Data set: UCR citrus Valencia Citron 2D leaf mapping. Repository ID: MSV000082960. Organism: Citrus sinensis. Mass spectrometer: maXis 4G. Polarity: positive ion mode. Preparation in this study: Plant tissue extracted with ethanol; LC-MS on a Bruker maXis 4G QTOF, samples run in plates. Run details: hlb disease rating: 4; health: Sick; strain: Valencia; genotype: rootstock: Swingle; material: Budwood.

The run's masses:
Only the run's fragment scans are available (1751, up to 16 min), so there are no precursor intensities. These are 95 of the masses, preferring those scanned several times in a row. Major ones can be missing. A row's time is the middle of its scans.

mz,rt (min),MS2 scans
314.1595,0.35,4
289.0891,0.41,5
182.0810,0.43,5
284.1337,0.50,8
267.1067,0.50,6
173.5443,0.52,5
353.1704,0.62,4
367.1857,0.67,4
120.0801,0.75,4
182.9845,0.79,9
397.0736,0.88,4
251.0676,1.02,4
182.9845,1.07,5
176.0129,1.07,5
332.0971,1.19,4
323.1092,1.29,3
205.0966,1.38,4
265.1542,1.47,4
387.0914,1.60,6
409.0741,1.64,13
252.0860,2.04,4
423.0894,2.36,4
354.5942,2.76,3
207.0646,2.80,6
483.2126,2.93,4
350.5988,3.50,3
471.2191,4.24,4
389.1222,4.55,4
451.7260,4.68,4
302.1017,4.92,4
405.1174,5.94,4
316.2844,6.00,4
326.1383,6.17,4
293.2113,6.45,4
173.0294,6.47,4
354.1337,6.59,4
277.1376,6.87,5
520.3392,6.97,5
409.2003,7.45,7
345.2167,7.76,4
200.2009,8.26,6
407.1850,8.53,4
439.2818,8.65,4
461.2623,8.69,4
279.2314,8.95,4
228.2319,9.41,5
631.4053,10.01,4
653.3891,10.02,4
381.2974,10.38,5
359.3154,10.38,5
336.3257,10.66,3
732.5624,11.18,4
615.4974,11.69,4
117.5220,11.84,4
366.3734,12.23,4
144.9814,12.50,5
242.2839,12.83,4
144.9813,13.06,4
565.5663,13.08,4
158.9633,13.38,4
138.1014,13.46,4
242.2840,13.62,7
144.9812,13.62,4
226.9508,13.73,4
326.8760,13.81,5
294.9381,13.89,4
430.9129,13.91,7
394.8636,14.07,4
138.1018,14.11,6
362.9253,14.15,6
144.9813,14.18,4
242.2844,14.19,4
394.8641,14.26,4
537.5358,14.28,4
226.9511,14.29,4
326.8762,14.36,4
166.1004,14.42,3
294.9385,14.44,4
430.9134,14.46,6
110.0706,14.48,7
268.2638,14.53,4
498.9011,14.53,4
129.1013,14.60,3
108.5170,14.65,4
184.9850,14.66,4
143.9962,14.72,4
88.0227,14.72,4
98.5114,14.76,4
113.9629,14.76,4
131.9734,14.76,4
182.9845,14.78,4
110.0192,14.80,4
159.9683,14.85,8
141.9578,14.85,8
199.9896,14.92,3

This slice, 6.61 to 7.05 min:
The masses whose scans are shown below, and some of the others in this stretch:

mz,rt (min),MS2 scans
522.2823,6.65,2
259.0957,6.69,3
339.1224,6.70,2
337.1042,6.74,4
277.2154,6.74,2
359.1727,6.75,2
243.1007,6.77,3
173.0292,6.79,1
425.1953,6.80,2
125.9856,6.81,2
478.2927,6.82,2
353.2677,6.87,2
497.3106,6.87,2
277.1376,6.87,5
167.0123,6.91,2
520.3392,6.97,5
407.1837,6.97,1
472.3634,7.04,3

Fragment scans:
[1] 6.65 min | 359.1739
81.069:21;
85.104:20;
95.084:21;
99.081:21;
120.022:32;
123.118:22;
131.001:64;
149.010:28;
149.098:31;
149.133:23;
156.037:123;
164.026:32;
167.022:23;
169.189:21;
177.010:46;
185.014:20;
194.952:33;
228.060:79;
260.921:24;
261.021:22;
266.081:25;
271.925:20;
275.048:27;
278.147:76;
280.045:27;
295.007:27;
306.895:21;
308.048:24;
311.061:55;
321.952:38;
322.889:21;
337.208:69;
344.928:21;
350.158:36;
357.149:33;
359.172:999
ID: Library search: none. No formula scored well. Small ions: 149.133 C11H17+, 123.118 C9H15+, 99.081 C6H11O+.

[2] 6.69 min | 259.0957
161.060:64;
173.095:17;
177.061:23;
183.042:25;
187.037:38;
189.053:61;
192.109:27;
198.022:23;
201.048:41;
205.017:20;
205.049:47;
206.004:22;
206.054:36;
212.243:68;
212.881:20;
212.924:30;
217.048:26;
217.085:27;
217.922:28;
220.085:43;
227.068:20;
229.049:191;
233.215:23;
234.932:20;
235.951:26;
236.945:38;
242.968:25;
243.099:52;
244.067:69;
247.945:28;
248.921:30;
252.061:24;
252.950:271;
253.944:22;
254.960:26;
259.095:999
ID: Tentative composition C15H15O4+. This scan alone may not settle the call.

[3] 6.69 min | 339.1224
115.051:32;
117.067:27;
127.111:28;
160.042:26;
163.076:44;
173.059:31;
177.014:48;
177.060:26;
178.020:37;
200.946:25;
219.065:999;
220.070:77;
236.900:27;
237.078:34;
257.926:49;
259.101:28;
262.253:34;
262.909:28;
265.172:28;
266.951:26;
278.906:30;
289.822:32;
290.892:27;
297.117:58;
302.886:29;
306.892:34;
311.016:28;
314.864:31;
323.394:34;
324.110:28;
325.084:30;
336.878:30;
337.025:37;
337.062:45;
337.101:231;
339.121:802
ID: Tentative composition C20H19O5+. (p = 0.62).
Peak assignments:
339.121 C20H19O5+ precursor
219.065 C12H11O4+
163.076 C10H11O2+

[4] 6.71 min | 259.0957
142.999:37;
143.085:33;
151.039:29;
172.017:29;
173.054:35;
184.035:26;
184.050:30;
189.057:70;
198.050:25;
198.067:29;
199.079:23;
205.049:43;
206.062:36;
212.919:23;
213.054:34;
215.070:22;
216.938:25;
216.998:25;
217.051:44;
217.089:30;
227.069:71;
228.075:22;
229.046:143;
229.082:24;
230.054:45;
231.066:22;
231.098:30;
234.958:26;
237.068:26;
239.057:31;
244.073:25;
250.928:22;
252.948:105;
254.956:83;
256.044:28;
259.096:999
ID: Tentative composition C15H15O4+.

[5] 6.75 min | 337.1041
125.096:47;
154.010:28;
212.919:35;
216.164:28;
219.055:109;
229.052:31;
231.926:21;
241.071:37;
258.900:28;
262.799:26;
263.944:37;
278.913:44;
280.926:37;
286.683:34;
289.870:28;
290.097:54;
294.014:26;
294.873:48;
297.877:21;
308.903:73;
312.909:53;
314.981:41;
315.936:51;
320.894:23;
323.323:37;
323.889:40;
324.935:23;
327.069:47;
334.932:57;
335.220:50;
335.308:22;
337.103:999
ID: Tentative composition C18H18NaO5+. This scan alone may not settle the call.

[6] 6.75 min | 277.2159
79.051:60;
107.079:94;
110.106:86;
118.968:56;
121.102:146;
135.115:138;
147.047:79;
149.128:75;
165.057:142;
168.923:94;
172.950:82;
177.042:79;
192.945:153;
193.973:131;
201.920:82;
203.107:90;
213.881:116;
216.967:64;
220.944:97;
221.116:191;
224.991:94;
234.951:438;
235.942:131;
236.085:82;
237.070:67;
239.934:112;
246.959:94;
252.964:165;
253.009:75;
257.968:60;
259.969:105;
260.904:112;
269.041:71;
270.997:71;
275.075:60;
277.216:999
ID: Composition C18H29O2+; not identified further. This scan alone may not settle the call. Much of the strong signal is not assigned to this ion.

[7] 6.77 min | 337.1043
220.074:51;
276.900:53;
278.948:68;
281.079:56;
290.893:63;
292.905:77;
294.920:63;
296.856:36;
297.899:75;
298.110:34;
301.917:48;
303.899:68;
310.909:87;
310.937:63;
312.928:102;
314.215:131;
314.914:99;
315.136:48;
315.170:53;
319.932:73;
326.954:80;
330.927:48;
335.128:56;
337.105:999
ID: Tentative composition C20H17O5+. This scan alone may not settle the call.

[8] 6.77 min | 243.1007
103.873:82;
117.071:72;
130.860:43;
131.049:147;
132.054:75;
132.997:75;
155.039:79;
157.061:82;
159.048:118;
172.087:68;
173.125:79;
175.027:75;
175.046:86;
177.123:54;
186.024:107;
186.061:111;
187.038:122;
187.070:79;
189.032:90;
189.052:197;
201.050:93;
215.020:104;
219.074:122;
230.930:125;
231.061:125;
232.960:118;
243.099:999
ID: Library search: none. No formula scored well. Precursor loses C4H8 to 187.038. Small ions: 117.071 C9H9+.

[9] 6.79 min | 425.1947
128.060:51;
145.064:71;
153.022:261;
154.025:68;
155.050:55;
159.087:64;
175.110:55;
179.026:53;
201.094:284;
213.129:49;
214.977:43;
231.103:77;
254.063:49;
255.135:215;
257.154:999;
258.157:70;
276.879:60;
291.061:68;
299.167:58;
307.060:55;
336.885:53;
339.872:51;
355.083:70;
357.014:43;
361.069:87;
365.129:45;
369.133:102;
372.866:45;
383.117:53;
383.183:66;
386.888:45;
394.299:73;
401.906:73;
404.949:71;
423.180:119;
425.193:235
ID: Tentative composition C25H29O6+. (p = 0.60).
Peak assignments:
425.193 C25H29O6+ precursor
383.183 C23H27O5+ loss of C2H2O
369.133 C21H21O6+ loss of C4H8
257.154 C17H21O2+
231.103 C14H15O3+
213.129 C15H17O+
155.050 C11H7O+
145.064 C10H9O+

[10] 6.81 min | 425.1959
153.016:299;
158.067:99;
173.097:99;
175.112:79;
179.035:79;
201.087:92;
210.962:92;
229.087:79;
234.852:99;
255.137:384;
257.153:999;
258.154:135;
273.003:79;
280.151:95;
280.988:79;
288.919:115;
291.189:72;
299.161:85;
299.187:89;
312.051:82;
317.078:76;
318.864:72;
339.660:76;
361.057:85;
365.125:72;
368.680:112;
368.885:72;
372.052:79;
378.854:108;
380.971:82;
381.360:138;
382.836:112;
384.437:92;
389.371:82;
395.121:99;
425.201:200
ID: Tentative composition C25H29O6+. (p = 0.60).
Peak assignments:
257.153 C17H21O2+
255.137 C17H19O2+
229.087 C14H13O3+
179.035 C9H7O4+
175.112 C12H15O+
173.097 C12H13O+

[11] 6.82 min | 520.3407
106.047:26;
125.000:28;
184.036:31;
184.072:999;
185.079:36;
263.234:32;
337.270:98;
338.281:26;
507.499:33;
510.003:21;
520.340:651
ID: Probably LPC 18:2, C26H50NO7P, as [M+H]+. (p = 0.79).
Peak assignments:
520.340 C26H51NO7P+ precursor
337.270 C21H37O3+
184.072 C5H15NO4P+

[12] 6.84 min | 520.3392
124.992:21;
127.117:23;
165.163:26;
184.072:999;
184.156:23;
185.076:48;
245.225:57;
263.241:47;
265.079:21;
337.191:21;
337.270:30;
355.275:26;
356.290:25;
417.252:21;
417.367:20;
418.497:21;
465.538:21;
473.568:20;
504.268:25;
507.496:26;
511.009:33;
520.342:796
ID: Tentatively the lipid LPC 18:2 (C26H50NO7P, [M+H]+). (p = 0.58).
Peak assignments:
520.342 C26H51NO7P+ precursor
245.225 C18H29+
184.072 C5H15NO4P+

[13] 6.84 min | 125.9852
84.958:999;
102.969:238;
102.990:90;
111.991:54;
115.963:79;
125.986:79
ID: Reads as inorganic or metal-containing ion. (p = 0.80)

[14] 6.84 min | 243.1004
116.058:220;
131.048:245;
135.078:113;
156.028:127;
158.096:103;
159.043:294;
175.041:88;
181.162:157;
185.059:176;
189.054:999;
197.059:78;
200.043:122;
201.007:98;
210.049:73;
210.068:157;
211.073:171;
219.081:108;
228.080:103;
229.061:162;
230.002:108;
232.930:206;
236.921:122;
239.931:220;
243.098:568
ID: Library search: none. Formula candidates: C15H15O3+ 0.59. If C15H15O3+: fragment formulas: 211.073 C14H11O2+, 197.059 C13H9O2+, 189.054 C11H9O3+, 185.059 C12H9O2+, 159.043 C10H7O2+, 131.048 C9H7O+. Precursor loses CH4O to 211.073.

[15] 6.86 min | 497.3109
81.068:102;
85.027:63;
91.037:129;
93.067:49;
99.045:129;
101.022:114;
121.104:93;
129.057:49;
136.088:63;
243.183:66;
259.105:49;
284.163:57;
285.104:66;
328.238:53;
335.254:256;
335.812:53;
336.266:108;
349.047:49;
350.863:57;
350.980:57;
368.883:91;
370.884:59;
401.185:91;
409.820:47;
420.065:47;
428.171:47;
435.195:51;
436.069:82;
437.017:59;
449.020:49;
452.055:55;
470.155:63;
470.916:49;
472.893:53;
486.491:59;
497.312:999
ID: Composition C27H45O8+; not identified further. This scan alone may not settle the call.

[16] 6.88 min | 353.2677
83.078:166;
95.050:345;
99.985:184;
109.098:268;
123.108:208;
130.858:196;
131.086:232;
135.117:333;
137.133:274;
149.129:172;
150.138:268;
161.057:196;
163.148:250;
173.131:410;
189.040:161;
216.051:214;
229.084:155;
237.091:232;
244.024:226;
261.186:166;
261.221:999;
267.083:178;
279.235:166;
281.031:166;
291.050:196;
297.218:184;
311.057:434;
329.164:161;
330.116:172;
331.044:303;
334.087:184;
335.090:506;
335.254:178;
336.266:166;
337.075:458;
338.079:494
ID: Tentative composition C21H37O4+.

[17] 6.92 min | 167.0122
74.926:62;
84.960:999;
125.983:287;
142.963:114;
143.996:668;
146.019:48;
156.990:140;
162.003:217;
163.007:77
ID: Reads as inorganic or metal-containing ion. (p = 0.80)

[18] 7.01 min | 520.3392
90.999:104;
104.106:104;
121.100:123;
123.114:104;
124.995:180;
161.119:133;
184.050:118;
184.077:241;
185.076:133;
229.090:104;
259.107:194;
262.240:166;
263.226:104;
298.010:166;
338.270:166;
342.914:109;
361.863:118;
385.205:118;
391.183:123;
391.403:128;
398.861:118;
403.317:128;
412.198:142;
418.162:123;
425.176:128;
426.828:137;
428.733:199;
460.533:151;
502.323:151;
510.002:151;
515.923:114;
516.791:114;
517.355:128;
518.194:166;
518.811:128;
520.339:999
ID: Tentative composition C26H51NO7P+.

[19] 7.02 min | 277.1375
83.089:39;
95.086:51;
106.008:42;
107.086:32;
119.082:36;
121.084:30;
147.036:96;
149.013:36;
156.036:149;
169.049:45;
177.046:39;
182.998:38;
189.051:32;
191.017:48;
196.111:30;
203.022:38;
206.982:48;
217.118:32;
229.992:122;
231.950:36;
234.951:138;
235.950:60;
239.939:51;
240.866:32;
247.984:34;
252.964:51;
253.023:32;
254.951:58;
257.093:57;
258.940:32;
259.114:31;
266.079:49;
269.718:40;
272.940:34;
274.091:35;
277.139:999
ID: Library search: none. No formula scored well. Precursor loses C2H4O2 to 217.118. Small ions: 107.086 C8H11+, 95.086 C7H11+.

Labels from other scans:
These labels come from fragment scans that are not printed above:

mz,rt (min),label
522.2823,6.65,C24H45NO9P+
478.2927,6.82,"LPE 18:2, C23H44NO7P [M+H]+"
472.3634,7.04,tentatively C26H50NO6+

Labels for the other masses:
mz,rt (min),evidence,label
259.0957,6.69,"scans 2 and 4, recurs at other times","tentatively C15H15O4+ (perhaps background, or a peak's tail)"
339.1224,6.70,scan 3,tentatively C20H19O5+
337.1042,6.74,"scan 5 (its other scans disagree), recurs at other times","tentatively C18H18NaO5+ (perhaps background, or a peak's tail)"
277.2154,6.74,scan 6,probably C18H29O2+ (the spectrum may be mixed)
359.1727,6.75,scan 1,unknown
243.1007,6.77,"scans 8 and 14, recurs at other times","unknown (perhaps background, or a peak's tail)"
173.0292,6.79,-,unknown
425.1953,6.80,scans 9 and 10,tentatively C25H29O6+
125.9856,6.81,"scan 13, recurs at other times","probably an inorganic or metal-containing ion (perhaps background, or a peak's tail)"
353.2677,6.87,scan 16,tentatively C21H37O4+
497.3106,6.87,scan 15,probably C27H45O8+
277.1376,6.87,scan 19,unknown
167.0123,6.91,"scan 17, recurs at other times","probably an inorganic or metal-containing ion (perhaps background, or a peak's tail)"
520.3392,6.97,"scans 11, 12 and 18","likely LPC 18:2, C26H50NO7P [M+H]+"
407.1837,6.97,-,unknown